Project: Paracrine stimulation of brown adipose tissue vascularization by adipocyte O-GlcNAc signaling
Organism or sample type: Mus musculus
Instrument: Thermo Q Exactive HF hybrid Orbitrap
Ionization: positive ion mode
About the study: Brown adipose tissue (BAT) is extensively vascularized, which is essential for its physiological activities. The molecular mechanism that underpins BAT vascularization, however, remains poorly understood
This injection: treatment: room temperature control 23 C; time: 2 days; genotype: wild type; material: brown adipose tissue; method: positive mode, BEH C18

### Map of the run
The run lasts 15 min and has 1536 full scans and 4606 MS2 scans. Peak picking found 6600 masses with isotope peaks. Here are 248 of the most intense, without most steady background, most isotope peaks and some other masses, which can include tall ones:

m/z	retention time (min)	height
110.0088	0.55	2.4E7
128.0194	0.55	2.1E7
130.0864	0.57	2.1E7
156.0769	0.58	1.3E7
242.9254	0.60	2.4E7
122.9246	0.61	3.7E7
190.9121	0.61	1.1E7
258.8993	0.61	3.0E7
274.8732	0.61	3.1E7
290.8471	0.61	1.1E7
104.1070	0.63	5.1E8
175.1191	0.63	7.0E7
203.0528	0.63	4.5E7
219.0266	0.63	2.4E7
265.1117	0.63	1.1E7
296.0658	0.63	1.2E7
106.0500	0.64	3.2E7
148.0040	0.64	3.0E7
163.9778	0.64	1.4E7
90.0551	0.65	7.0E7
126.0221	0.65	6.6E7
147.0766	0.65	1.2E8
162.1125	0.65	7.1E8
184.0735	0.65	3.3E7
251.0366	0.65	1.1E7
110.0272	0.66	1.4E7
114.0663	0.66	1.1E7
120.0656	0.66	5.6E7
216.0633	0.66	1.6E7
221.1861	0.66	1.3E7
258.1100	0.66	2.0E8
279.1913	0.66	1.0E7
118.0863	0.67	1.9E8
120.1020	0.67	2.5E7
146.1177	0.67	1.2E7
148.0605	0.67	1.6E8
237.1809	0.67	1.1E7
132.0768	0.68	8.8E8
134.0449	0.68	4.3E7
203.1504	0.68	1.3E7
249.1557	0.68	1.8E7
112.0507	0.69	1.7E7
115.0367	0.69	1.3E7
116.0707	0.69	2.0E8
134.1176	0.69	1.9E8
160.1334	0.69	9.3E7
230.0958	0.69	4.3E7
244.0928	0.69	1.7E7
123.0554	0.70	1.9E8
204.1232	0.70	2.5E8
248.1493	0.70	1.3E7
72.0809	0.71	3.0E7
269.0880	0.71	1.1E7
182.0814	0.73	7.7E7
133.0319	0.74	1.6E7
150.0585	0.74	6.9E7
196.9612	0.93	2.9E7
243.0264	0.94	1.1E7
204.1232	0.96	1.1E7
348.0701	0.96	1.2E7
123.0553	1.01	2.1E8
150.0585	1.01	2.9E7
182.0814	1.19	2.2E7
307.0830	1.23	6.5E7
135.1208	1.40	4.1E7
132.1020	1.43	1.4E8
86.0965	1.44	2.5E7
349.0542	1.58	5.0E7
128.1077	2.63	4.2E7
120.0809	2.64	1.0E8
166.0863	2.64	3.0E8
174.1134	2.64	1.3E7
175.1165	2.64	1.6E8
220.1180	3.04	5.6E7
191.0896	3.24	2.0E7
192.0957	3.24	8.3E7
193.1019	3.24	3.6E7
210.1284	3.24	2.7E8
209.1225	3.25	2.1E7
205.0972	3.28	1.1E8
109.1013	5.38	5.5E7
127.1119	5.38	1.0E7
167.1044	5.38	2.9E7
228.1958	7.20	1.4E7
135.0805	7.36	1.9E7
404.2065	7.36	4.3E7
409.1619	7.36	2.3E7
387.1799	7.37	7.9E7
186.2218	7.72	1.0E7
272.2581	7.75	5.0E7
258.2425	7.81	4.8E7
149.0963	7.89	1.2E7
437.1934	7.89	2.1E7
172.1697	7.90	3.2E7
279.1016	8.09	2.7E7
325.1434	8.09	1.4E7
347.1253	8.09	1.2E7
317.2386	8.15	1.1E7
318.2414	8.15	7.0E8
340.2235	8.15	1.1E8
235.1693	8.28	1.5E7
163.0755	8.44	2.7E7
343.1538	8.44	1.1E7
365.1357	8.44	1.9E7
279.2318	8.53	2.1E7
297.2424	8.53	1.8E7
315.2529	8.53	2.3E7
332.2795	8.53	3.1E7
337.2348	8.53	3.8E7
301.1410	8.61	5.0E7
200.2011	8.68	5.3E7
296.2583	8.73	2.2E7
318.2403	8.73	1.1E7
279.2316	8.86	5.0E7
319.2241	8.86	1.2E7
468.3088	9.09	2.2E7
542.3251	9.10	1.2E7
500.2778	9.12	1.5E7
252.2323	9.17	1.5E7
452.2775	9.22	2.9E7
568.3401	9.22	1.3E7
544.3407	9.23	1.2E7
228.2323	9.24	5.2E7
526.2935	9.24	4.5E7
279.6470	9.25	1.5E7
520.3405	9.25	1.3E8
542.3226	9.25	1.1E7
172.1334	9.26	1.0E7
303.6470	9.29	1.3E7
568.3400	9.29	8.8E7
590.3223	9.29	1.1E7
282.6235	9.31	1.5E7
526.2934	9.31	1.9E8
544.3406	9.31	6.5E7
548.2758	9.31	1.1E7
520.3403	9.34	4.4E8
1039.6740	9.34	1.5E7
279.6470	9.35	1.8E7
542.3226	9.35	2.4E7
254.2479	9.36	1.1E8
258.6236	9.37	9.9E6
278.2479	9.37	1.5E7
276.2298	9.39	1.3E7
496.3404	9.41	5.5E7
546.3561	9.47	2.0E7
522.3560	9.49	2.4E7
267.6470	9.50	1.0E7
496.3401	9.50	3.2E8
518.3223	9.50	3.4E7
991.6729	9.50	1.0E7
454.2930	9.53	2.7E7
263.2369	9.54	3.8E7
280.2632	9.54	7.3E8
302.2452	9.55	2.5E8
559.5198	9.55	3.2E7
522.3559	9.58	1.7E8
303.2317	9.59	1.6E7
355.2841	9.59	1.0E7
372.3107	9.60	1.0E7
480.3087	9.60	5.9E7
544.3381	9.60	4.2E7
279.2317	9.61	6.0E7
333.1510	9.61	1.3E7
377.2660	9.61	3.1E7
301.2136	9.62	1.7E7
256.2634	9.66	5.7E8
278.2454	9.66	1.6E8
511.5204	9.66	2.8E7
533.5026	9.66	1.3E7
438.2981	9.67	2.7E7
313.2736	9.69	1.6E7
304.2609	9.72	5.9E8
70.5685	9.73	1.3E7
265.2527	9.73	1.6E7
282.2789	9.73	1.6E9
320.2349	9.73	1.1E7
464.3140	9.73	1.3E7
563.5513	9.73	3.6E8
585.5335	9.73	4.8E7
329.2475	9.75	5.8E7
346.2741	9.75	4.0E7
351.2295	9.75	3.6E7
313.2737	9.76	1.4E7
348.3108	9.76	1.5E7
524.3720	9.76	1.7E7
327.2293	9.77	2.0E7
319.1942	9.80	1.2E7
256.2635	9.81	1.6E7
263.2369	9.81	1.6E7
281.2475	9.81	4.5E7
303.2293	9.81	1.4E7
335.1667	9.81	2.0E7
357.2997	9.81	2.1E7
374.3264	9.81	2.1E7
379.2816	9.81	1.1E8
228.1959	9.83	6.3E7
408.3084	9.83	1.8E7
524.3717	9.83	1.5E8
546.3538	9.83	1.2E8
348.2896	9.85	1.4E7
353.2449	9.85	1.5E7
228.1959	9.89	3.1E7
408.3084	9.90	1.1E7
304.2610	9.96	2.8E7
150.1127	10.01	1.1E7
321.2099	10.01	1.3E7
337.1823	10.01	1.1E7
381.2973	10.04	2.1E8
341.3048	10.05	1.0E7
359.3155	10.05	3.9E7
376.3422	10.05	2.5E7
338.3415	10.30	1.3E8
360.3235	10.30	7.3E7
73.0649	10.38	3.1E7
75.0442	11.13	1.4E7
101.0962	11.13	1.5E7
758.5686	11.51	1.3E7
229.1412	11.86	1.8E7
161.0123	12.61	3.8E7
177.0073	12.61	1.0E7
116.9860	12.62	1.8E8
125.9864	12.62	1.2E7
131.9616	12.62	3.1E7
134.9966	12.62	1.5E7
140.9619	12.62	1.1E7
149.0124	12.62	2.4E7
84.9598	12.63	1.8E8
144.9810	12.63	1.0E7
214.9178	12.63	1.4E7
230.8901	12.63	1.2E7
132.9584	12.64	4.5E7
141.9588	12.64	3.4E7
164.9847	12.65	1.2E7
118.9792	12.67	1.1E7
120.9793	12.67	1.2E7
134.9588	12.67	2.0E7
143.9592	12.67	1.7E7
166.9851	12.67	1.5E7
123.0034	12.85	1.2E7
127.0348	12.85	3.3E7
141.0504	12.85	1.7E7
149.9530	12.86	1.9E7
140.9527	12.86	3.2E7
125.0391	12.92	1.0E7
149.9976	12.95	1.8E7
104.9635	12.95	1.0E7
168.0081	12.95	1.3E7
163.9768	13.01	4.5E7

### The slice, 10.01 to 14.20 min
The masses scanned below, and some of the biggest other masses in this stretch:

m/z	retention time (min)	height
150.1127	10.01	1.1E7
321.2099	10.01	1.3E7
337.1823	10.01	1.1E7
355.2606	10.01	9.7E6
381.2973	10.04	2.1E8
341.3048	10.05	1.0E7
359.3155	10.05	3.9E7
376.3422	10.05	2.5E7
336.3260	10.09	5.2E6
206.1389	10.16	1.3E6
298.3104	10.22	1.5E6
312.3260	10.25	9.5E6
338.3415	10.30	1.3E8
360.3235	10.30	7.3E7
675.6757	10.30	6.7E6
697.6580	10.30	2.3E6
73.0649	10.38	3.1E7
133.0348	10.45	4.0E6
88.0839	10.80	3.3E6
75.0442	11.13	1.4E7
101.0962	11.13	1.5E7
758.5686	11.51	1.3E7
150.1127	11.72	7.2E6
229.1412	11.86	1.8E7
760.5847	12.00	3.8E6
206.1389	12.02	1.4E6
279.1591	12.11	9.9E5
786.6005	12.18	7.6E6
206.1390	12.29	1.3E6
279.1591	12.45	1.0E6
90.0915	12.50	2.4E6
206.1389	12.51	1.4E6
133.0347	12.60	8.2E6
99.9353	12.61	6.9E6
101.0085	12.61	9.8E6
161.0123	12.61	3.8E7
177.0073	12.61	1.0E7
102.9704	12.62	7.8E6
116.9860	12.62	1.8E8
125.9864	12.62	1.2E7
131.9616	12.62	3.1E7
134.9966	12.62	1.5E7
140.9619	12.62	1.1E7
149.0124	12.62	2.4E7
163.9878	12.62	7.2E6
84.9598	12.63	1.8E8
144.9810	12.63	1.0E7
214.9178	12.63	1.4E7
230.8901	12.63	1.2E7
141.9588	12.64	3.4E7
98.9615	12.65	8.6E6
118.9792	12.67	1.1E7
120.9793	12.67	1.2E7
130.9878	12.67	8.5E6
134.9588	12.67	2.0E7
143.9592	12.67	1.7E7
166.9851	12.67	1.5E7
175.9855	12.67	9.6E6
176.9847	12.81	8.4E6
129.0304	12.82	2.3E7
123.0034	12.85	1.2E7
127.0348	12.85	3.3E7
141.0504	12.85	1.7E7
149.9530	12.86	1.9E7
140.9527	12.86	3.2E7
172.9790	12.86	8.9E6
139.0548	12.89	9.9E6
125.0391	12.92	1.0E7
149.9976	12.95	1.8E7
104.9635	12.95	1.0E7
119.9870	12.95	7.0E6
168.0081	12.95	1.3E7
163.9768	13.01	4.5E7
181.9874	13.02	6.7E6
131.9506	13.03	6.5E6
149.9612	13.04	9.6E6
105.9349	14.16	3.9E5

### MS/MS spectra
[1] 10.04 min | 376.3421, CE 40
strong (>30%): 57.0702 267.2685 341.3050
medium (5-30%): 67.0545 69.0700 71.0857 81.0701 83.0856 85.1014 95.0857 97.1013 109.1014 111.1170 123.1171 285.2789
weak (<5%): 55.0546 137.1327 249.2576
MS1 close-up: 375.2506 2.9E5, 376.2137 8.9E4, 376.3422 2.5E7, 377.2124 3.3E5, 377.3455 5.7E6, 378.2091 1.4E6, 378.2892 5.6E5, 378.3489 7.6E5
C21H42O4, [M+NH4]+: MG 18:0 or an isomer (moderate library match).
Fragment ions:
  71.0857 = C5H11+
  81.0701 = C6H9+
  83.0856 = C6H11+
  85.1014 = C6H13+
  95.0857 = C7H11+
  97.1013 = C7H13+
  109.1014 = C8H13+
  111.1170 = C8H15+
  123.1171 = C9H15+
  137.1327 = C10H17+
  249.2576 = C18H33+
  267.2685 = C18H35O+
  285.2789 = C18H37O2+ (C3H9NO2 lost)
  341.3050 = C21H41O3+ (H2O + NH3 lost)

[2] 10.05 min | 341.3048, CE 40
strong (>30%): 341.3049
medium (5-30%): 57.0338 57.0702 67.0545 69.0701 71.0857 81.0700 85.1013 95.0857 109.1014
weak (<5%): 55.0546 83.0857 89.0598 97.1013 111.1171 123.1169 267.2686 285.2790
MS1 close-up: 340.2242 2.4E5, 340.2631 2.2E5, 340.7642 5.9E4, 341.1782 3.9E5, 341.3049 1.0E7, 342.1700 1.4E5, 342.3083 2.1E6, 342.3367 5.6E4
Comes out with scan 1, and together they fit one molecule, C21H42O4, as [M+NH4]+ there and [M+H-H2O]+ here. So this ion is probably C21H41O3+.
Fragment ions:
  55.0546 = C4H7+
  57.0338 = C3H5O+
  57.0702 = C4H9+
  67.0545 = C5H7+
  69.0701 = C5H9+
  71.0857 = C5H11+
  81.0700 = C6H9+
  83.0857 = C6H11+
  85.1013 = C6H13+
  95.0857 = C7H11+
  97.1013 = C7H13+
  109.1014 = C8H13+
  111.1171 = C8H15+
  123.1169 = C9H15+
  267.2686 = C18H35O+ (C3H6O2 lost)
  285.2790 = C18H37O2+ (C3H4O lost)
  341.3049 = C21H41O3+ precursor

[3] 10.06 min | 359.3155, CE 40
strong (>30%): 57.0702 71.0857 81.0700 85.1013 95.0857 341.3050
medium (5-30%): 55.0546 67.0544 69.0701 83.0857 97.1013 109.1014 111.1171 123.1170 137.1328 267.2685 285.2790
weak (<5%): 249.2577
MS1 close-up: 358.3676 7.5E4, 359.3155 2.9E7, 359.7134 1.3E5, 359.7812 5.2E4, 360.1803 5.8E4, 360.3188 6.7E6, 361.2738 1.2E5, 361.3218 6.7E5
Appears at about the same time as scan 1, and the two masses fit one molecule, C21H42O4, as [M+NH4]+ there and [M+H]+ here. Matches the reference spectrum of MG 18:0: C21H42O4, ion [M+H]+. Class: monoacylglycerol.
Fragment ions:
  55.0546 = C4H7+
  57.0702 = C4H9+
  67.0544 = C5H7+
  69.0701 = C5H9+
  71.0857 = C5H11+
  81.0700 = C6H9+
  83.0857 = C6H11+
  85.1013 = C6H13+
  95.0857 = C7H11+
  97.1013 = C7H13+
  109.1014 = C8H13+
  111.1171 = C8H15+
  123.1170 = C9H15+
  137.1328 = C10H17+
  249.2577 = C18H33+
  267.2685 = C18H35O+ (C3H8O3 lost)
  285.2790 = C18H37O2+ (C3H6O2 lost)
  341.3050 = C21H41O3+ (H2O lost)

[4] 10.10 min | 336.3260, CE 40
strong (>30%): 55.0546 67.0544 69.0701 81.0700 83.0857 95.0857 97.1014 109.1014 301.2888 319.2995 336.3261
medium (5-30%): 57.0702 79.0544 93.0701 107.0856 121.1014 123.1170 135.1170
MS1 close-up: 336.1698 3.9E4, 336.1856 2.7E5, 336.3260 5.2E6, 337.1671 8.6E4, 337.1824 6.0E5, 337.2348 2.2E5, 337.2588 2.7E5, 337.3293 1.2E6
Ion formula C22H42NO+; adduct and structure open. (p = 0.99).
Fragment ions:
  55.0546 = C4H7+
  57.0702 = C4H9+
  67.0544 = C5H7+
  69.0701 = C5H9+
  79.0544 = C6H7+
  81.0700 = C6H9+
  83.0857 = C6H11+
  93.0701 = C7H9+
  95.0857 = C7H11+
  97.1014 = C7H13+
  107.0856 = C8H11+
  109.1014 = C8H13+
  121.1014 = C9H13+
  123.1170 = C9H15+
  135.1170 = C10H15+
  301.2888 = C22H37+ (H2O + NH3 lost)
  319.2995 = C22H39O+ (NH3 lost)
  336.3261 = C22H42NO+ precursor

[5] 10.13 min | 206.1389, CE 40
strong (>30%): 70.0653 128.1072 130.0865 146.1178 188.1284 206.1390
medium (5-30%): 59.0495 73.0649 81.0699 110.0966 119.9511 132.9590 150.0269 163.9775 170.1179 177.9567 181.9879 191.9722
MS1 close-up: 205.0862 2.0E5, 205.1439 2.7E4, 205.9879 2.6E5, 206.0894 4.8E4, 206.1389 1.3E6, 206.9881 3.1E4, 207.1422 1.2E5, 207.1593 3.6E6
Likely formula C9H19NO4 ([M+H]+, ion C9H20NO4+). (p = 0.97). Likely class: Carboxylic acids and derivatives.
Fragment ions:
  59.0495 = C3H7O+
  70.0653 = C4H8N+
  73.0649 = C4H9O+
  81.0699 = C6H9+
  110.0966 = C7H12N+
  128.1072 = C7H14NO+ (C2H6O3 lost)
  130.0865 = C6H12NO2+ (C3H8O2 lost)
  146.1178 = C7H16NO2+ (C2H4O2 lost)
  170.1179 = C9H16NO2+ (2 H2O lost)
  188.1284 = C9H18NO3+ (H2O lost)
  206.1390 = C9H20NO4+ precursor

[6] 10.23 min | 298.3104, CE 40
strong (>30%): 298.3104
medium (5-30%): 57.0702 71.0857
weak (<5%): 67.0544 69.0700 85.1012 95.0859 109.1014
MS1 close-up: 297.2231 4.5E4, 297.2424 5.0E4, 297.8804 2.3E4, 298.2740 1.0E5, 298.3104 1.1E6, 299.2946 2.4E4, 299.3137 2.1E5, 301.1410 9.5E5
Ion formula C19H40NO+; adduct and structure open. (p = 1.00).
Fragment ions:
  57.0702 = C4H9+
  67.0544 = C5H7+
  69.0700 = C5H9+
  71.0857 = C5H11+
  85.1012 = C6H13+
  95.0859 = C7H11+
  109.1014 = C8H13+
  298.3104 = C19H40NO+ precursor

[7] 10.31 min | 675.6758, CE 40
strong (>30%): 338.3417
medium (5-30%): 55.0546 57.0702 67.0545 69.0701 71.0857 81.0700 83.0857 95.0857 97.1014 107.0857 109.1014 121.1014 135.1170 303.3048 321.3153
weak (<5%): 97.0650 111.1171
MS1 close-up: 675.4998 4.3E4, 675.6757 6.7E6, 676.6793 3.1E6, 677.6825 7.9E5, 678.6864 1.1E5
Ion formula C44H87N2O2+; adduct and structure open. (p = 0.99). Likely class: Fatty Acyls.
Fragment ions:
  55.0546 = C4H7+
  57.0702 = C4H9+
  67.0545 = C5H7+
  69.0701 = C5H9+
  71.0857 = C5H11+
  81.0700 = C6H9+
  83.0857 = C6H11+
  95.0857 = C7H11+
  97.0650 = C6H9O+
  97.1014 = C7H13+
  107.0857 = C8H11+
  109.1014 = C8H13+
  111.1171 = C8H15+
  121.1014 = C9H13+
  135.1170 = C10H15+
  303.3048 = C22H39+
  321.3153 = C22H41O+
  338.3417 = C22H44NO+

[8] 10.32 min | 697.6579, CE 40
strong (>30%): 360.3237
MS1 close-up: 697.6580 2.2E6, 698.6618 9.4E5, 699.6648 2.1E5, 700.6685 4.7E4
Ion formula C44H86N2NaO2+; adduct and structure open. This ion alone may not settle the call. (p = 0.97).
Fragment ions:
  360.3237 = C22H43NNaO+

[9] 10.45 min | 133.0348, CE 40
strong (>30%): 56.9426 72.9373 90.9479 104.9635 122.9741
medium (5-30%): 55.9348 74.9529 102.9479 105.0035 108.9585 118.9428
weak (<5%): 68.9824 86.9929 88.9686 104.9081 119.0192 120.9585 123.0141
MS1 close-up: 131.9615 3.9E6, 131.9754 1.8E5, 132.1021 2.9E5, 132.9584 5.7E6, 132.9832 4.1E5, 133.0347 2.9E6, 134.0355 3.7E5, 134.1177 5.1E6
Likely inorganic or metal-containing ion. (p = 0.80) The spectrum may be mixed.

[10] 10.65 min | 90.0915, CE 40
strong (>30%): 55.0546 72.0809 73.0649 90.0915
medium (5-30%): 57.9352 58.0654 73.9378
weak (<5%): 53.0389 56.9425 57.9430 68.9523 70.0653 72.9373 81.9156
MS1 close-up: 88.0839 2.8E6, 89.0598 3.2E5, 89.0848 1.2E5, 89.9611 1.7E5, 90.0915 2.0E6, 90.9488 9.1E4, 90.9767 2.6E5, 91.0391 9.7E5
Ion formula C4H12NO+; adduct and structure open. (p = 1.00).
Structure candidates for C4H11NO [M+H]+, most likely first:
  4-Amino-1-butanol, NCCCCO: 12%
  none of these: 88%
Fragment ions:
  55.0546 = C4H7+ (H2O + NH3 lost)
  58.0654 = C3H8N+ (CH4O lost)
  72.0809 = C4H10N+ (H2O lost)
  73.0649 = C4H9O+ (NH3 lost)
  90.0915 = C4H12NO+ precursor

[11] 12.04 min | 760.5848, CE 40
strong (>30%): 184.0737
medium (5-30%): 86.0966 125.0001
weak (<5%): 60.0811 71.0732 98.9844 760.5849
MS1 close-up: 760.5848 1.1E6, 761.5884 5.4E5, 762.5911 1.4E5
Lipid: PC 34:1 (C42H82NO8P, [M+H]+).
Fragment ions:
  86.0966 = C5H12N+
  125.0001 = C2H6O4P+
  184.0737 = C5H15NO4P+
  760.5849 = C42H83NO8P+ precursor

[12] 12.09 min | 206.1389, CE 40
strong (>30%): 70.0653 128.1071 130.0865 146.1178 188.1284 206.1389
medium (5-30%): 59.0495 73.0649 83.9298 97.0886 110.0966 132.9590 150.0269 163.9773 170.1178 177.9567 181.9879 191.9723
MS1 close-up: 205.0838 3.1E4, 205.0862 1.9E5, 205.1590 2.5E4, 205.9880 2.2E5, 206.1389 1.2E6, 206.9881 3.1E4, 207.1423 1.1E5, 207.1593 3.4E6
Likely formula C9H19NO4 ([M+H]+, ion C9H20NO4+). (p = 0.97). Likely class: Carboxylic acids and derivatives.
Fragment ions:
  59.0495 = C3H7O+
  70.0653 = C4H8N+
  73.0649 = C4H9O+
  110.0966 = C7H12N+
  128.1071 = C7H14NO+ (C2H6O3 lost)
  130.0865 = C6H12NO2+ (C3H8O2 lost)
  146.1178 = C7H16NO2+ (C2H4O2 lost)
  170.1178 = C9H16NO2+ (2 H2O lost)
  188.1284 = C9H18NO3+ (H2O lost)
  206.1389 = C9H20NO4+ precursor

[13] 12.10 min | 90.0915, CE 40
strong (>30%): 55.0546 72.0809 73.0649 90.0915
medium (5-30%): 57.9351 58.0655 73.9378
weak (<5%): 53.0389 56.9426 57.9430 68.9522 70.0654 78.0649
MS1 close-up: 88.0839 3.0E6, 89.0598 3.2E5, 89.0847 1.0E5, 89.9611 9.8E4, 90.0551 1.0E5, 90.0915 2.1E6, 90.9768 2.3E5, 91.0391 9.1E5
Ion formula C4H12NO+; adduct and structure open. (p = 1.00).
Structure candidates for C4H11NO [M+H]+, most likely first:
  4-Amino-1-butanol, NCCCCO: 12%
  none of these: 88%
Fragment ions:
  55.0546 = C4H7+ (H2O + NH3 lost)
  58.0655 = C3H8N+ (CH4O lost)
  72.0809 = C4H10N+ (H2O lost)
  73.0649 = C4H9O+ (NH3 lost)
  90.0915 = C4H12NO+ precursor

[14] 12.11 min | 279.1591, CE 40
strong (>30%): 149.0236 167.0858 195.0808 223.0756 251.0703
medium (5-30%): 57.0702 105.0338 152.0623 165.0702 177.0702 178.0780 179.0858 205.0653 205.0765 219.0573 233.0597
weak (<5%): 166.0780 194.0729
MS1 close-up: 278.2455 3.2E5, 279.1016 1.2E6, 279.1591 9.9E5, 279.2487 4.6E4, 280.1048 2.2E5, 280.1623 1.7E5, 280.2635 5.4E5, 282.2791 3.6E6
Ion formula C16H23O4+; adduct and structure open. (p = 1.00). Likely class: Benzene and substituted derivatives.
Structure candidates for C16H22O4 [M+H]+, most likely first:
  Diisobutyl phthalate, CC(C)COC(=O)c1ccccc1C(=O)OCC(C)C: 11%
  2-Methyl butyl propyl phthalate, CCCOC(=O)c1ccccc1C(=O)OCC(C)CC: 4%
  MEHP, CCCCC(CC)COC(=O)c1ccccc1C(=O)O: 4%
  none of these: 81%
Fragment ions:
  57.0702 = C4H9+
  105.0338 = C7H5O+
  149.0236 = C8H5O3+
  165.0702 = C13H9+
  167.0858 = C13H11+
  177.0702 = C14H9+
  178.0780 = C14H10+•
  179.0858 = C14H11+
  195.0808 = C14H11O+

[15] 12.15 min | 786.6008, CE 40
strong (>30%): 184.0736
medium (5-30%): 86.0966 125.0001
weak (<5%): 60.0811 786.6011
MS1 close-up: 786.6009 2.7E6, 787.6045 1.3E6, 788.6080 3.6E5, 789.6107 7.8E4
Lipid: PC 36:2 (C44H84NO8P, [M+H]+).
Fragment ions:
  86.0966 = C5H12N+
  125.0001 = C2H6O4P+
  184.0736 = C5H15NO4P+
  786.6011 = C44H85NO8P+ precursor

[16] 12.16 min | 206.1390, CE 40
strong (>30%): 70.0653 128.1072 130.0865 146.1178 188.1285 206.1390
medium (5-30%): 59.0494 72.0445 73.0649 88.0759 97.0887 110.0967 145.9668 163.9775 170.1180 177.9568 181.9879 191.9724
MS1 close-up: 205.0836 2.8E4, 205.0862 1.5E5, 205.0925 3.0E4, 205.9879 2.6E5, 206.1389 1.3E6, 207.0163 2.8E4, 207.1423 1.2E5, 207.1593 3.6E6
Likely formula C9H19NO4 ([M+H]+, ion C9H20NO4+). (p = 0.97). Likely class: Carboxylic acids and derivatives.
Fragment ions:
  59.0494 = C3H7O+
  70.0653 = C4H8N+
  72.0445 = C3H6NO+
  73.0649 = C4H9O+
  88.0759 = C4H10NO+
  110.0967 = C7H12N+
  128.1072 = C7H14NO+ (C2H6O3 lost)
  130.0865 = C6H12NO2+ (C3H8O2 lost)
  146.1178 = C7H16NO2+ (C2H4O2 lost)
  170.1180 = C9H16NO2+ (2 H2O lost)
  188.1285 = C9H18NO3+ (H2O lost)
  206.1390 = C9H20NO4+ precursor

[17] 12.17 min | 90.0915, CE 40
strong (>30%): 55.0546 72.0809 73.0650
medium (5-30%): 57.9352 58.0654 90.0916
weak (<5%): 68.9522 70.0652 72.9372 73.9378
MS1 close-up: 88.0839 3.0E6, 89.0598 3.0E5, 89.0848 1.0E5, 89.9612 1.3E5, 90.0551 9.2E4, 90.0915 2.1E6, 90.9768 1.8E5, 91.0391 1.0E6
Ion formula C4H12NO+; adduct and structure open. (p = 1.00).
Structure candidates for C4H11NO [M+H]+, most likely first:
  4-Amino-1-butanol, NCCCCO: 12%
  none of these: 88%
Fragment ions:
  55.0546 = C4H7+ (H2O + NH3 lost)
  58.0654 = C3H8N+ (CH4O lost)
  72.0809 = C4H10N+ (H2O lost)
  73.0650 = C4H9O+ (NH3 lost)
  90.0916 = C4H12NO+ precursor

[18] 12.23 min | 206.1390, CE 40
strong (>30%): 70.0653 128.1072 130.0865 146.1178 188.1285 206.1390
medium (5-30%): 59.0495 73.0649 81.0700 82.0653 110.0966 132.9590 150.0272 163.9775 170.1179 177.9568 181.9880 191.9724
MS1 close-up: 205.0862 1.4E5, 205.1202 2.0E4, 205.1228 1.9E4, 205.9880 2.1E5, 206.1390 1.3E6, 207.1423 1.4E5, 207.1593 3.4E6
Likely formula C9H19NO4 ([M+H]+, ion C9H20NO4+). (p = 0.97). Likely class: Carboxylic acids and derivatives.
Fragment ions:
  59.0495 = C3H7O+
  70.0653 = C4H8N+
  73.0649 = C4H9O+
  81.0700 = C6H9+
  82.0653 = C5H8N+
  110.0966 = C7H12N+
  128.1072 = C7H14NO+ (C2H6O3 lost)
  130.0865 = C6H12NO2+ (C3H8O2 lost)
  146.1178 = C7H16NO2+ (C2H4O2 lost)
  170.1179 = C9H16NO2+ (2 H2O lost)
  188.1285 = C9H18NO3+ (H2O lost)
  206.1390 = C9H20NO4+ precursor

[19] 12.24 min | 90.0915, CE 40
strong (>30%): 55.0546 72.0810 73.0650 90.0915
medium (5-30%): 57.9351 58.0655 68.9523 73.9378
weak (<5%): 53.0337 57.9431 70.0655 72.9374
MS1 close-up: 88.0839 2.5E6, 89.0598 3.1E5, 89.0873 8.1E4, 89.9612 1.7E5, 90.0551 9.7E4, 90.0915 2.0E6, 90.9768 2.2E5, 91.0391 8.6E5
Ion formula C4H12NO+; adduct and structure open. (p = 1.00).
Structure candidates for C4H11NO [M+H]+, most likely first:
  4-Amino-1-butanol, NCCCCO: 12%
  none of these: 88%
Fragment ions:
  55.0546 = C4H7+ (H2O + NH3 lost)
  58.0655 = C3H8N+ (CH4O lost)
  72.0810 = C4H10N+ (H2O lost)
  73.0650 = C4H9O+ (NH3 lost)
  90.0915 = C4H12NO+ precursor

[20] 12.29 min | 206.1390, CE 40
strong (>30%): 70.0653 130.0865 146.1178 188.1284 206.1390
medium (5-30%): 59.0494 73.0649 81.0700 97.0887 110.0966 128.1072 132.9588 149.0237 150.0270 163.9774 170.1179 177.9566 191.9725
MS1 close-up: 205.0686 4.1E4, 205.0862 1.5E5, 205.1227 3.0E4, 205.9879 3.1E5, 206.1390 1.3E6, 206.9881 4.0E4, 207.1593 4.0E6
Likely formula C9H19NO4 ([M+H]+, ion C9H20NO4+). (p = 0.97). Likely class: Carboxylic acids and derivatives.
Fragment ions:
  59.0494 = C3H7O+
  70.0653 = C4H8N+
  73.0649 = C4H9O+
  81.0700 = C6H9+
  110.0966 = C7H12N+
  128.1072 = C7H14NO+ (C2H6O3 lost)
  130.0865 = C6H12NO2+ (C3H8O2 lost)
  146.1178 = C7H16NO2+ (C2H4O2 lost)
  170.1179 = C9H16NO2+ (2 H2O lost)
  188.1284 = C9H18NO3+ (H2O lost)
  206.1390 = C9H20NO4+ precursor

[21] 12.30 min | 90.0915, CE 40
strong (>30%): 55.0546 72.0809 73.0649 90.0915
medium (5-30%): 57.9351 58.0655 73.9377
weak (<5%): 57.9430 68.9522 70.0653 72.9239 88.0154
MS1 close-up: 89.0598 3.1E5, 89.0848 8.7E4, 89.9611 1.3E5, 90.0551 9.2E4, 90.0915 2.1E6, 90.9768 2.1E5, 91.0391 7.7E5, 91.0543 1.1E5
Ion formula C4H12NO+; adduct and structure open. (p = 1.00).
Structure candidates for C4H11NO [M+H]+, most likely first:
  4-Amino-1-butanol, NCCCCO: 12%
  none of these: 88%
Fragment ions:
  55.0546 = C4H7+ (H2O + NH3 lost)
  58.0655 = C3H8N+ (CH4O lost)
  72.0809 = C4H10N+ (H2O lost)
  73.0649 = C4H9O+ (NH3 lost)
  90.0915 = C4H12NO+ precursor

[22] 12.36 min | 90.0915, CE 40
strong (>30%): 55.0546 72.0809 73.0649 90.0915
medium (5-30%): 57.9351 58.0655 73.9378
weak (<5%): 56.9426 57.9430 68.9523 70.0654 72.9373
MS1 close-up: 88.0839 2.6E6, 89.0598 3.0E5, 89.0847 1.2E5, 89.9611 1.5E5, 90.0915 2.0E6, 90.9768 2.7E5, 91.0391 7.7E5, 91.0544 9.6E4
Ion formula C4H12NO+; adduct and structure open. (p = 1.00).
Structure candidates for C4H11NO [M+H]+, most likely first:
  4-Amino-1-butanol, NCCCCO: 12%
  none of these: 88%
Fragment ions:
  55.0546 = C4H7+ (H2O + NH3 lost)
  58.0655 = C3H8N+ (CH4O lost)
  72.0809 = C4H10N+ (H2O lost)
  73.0649 = C4H9O+ (NH3 lost)
  90.0915 = C4H12NO+ precursor

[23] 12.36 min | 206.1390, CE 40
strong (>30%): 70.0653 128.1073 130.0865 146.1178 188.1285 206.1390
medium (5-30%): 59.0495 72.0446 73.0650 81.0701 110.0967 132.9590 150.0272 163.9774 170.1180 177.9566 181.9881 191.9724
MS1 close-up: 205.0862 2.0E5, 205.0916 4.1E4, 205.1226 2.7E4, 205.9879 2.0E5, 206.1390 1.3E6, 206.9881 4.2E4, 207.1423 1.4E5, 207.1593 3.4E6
Likely formula C9H19NO4 ([M+H]+, ion C9H20NO4+). (p = 0.97). Likely class: Carboxylic acids and derivatives.
Fragment ions:
  59.0495 = C3H7O+
  70.0653 = C4H8N+
  72.0446 = C3H6NO+
  73.0650 = C4H9O+
  81.0701 = C6H9+
  110.0967 = C7H12N+
  128.1073 = C7H14NO+ (C2H6O3 lost)
  130.0865 = C6H12NO2+ (C3H8O2 lost)
  146.1178 = C7H16NO2+ (C2H4O2 lost)
  170.1180 = C9H16NO2+ (2 H2O lost)
  188.1285 = C9H18NO3+ (H2O lost)
  206.1390 = C9H20NO4+ precursor

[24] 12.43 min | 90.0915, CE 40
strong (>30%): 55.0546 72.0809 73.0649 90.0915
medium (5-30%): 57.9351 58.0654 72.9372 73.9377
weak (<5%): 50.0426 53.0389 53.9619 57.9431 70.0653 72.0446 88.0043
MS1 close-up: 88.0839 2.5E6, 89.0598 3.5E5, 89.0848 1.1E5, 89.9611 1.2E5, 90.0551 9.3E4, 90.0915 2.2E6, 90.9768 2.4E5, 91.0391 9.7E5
Ion formula C4H12NO+; adduct and structure open. (p = 1.00).
Structure candidates for C4H11NO [M+H]+, most likely first:
  4-Amino-1-butanol, NCCCCO: 12%
  none of these: 88%
Fragment ions:
  55.0546 = C4H7+ (H2O + NH3 lost)
  58.0654 = C3H8N+ (CH4O lost)
  72.0809 = C4H10N+ (H2O lost)
  73.0649 = C4H9O+ (NH3 lost)
  90.0915 = C4H12NO+ precursor

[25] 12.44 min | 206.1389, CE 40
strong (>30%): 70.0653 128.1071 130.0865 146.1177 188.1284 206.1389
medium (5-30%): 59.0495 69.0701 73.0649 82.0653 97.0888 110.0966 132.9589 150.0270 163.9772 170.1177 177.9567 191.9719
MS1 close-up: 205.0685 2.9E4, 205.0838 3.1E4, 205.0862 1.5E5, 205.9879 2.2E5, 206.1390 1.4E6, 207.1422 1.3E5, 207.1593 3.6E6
Likely formula C9H19NO4 ([M+H]+, ion C9H20NO4+). (p = 0.97). Likely class: Carboxylic acids and derivatives.
Fragment ions:
  59.0495 = C3H7O+
  69.0701 = C5H9+
  70.0653 = C4H8N+
  73.0649 = C4H9O+
  82.0653 = C5H8N+
  110.0966 = C7H12N+
  128.1071 = C7H14NO+ (C2H6O3 lost)
  130.0865 = C6H12NO2+ (C3H8O2 lost)
  146.1177 = C7H16NO2+ (C2H4O2 lost)
  170.1177 = C9H16NO2+ (2 H2O lost)
  188.1284 = C9H18NO3+ (H2O lost)
  206.1389 = C9H20NO4+ precursor

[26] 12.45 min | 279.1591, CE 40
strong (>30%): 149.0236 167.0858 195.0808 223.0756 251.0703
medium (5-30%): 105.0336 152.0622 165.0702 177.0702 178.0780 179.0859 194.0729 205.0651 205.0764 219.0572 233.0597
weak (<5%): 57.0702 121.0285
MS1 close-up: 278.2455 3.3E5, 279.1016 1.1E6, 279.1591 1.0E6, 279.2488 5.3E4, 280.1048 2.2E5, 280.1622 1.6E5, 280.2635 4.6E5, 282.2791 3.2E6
Ion formula C16H23O4+; adduct and structure open. (p = 1.00). Likely class: Benzene and substituted derivatives.
Structure candidates for C16H22O4 [M+H]+, most likely first:
  Diisobutyl phthalate, CC(C)COC(=O)c1ccccc1C(=O)OCC(C)C: 11%
  Dibutyl phthalate, CCCCOC(=O)c1ccccc1C(=O)OCCCC: 4%
  MEHP, CCCCC(CC)COC(=O)c1ccccc1C(=O)O: 4%
  2-Methyl butyl propyl phthalate, CCCOC(=O)c1ccccc1C(=O)OCC(C)CC: 4%
  none of these: 77%
Fragment ions:
  57.0702 = C4H9+
  105.0336 = C7H5O+
  149.0236 = C8H5O3+
  165.0702 = C13H9+
  167.0858 = C13H11+
  177.0702 = C14H9+
  178.0780 = C14H10+•
  179.0859 = C14H11+
  195.0808 = C14H11O+

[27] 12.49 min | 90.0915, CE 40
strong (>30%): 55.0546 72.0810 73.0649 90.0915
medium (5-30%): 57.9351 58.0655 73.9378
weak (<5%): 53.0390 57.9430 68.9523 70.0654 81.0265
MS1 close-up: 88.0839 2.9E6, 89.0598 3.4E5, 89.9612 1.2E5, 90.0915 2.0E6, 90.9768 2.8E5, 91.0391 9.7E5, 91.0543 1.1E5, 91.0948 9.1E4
Ion formula C4H12NO+; adduct and structure open. (p = 1.00).
Structure candidates for C4H11NO [M+H]+, most likely first:
  4-Amino-1-butanol, NCCCCO: 12%
  none of these: 88%
Fragment ions:
  55.0546 = C4H7+ (H2O + NH3 lost)
  58.0655 = C3H8N+ (CH4O lost)
  72.0810 = C4H10N+ (H2O lost)
  73.0649 = C4H9O+ (NH3 lost)
  90.0915 = C4H12NO+ precursor

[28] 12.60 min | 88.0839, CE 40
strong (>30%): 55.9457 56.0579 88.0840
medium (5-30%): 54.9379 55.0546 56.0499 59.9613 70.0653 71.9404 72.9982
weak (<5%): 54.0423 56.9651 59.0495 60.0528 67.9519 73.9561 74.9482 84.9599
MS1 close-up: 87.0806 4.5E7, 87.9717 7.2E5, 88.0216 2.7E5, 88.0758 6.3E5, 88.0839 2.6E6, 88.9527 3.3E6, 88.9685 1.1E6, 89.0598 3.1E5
Losses from the precursor: CH4O to 56.0579.

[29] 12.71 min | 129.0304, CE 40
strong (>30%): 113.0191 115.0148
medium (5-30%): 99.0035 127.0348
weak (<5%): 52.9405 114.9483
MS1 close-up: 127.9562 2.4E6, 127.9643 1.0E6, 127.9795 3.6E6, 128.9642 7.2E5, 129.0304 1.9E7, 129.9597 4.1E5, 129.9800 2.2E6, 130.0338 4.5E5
Probably not a sample metabolite as such: magnesium adduct ion, MgC6H5N2+. A better scan would help confirm this. (p = 0.92)

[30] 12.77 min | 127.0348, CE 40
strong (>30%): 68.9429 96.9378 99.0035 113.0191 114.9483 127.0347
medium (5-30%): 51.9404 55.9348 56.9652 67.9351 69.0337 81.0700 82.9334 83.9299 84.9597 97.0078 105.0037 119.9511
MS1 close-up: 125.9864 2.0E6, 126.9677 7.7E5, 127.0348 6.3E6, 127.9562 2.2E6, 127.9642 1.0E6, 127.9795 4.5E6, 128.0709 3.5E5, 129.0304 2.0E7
Losses from the precursor: C2H4 to 99.0035.

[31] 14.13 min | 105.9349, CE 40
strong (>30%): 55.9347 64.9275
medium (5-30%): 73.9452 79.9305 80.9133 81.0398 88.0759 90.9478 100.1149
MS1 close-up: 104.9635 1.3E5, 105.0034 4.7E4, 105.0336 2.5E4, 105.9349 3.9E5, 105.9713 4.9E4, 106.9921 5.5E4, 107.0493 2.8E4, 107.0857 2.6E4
Likely inorganic or metal-containing ion. (p = 0.80)

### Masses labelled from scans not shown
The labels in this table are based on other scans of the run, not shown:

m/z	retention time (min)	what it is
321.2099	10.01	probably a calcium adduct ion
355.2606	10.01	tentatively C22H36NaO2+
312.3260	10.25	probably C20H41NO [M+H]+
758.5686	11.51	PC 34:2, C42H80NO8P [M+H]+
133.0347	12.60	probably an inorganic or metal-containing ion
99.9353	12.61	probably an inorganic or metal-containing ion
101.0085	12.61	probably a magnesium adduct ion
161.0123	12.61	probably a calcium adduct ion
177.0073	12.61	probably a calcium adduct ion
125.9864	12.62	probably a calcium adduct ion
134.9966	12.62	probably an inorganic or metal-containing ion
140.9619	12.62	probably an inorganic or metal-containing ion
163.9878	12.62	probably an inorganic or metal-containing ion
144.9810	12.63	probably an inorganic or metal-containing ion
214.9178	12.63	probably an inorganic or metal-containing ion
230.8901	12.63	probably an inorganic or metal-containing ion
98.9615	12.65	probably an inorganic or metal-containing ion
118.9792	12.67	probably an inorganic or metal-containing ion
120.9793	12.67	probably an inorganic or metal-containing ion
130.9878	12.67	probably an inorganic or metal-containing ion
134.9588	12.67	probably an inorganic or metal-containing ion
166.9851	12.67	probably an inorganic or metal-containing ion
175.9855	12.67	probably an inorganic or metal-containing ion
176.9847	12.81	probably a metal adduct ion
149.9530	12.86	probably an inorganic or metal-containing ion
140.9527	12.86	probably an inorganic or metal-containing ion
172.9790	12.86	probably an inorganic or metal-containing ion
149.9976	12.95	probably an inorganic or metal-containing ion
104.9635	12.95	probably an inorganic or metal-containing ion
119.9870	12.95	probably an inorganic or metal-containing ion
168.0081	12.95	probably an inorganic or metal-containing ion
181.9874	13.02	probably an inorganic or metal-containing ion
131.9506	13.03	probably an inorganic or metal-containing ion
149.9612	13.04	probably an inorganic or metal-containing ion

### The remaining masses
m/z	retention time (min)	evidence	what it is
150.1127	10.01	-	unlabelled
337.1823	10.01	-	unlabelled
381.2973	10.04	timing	probably [M+Na]+ of the molecule that gives 359.3155 (putatively MG 18:0)
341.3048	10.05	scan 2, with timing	probably [M+H-H2O]+ of the molecule that gives 359.3155 (putatively MG 18:0)
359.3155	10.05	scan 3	putatively MG 18:0, C21H42O4 [M+H]+
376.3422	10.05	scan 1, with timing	probably [M+NH4]+ of the molecule that gives 359.3155 (putatively MG 18:0)
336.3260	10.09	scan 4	C22H42NO+
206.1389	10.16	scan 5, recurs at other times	probably C9H19NO4 [M+H]+ (perhaps background, or a peak's tail)
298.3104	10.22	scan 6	C19H40NO+
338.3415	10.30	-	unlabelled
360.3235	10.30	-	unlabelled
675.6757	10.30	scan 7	C44H87N2O2+
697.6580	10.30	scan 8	probably C44H86N2NaO2+
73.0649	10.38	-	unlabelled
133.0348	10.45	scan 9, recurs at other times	probably an inorganic or metal-containing ion (perhaps background, or a peak's tail)
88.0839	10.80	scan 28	unlabelled
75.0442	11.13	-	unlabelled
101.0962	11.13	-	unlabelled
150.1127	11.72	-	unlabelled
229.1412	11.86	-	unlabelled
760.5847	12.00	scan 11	PC 34:1, C42H82NO8P [M+H]+
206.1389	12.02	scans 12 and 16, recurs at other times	probably C9H19NO4 [M+H]+ (perhaps background, or a peak's tail)
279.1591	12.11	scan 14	C16H23O4+
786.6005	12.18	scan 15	PC 36:2, C44H84NO8P [M+H]+
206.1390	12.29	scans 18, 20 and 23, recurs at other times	probably C9H19NO4 [M+H]+ (perhaps background, or a peak's tail)
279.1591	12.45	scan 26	C16H23O4+
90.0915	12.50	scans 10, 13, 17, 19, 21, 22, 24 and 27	C4H12NO+
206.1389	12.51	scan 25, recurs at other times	probably C9H19NO4 [M+H]+ (perhaps background, or a peak's tail)
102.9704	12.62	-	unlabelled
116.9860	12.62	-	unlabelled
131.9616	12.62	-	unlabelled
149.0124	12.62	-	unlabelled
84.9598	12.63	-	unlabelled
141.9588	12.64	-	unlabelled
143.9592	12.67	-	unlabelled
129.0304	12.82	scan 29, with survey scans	probably an isotope peak of 127.0348
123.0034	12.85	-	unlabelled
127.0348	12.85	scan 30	unlabelled
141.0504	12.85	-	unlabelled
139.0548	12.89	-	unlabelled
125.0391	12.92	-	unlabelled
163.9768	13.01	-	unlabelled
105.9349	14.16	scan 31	probably an inorganic or metal-containing ion

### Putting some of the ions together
- At 10.05 min, 4 masses probably come from one molecule, putatively MG 18:0 (C21H42O4): 359.3155 [M+H]+, 381.2973 [M+Na]+, 376.3422 [M+NH4]+ and 341.3048 [M+H-H2O]+.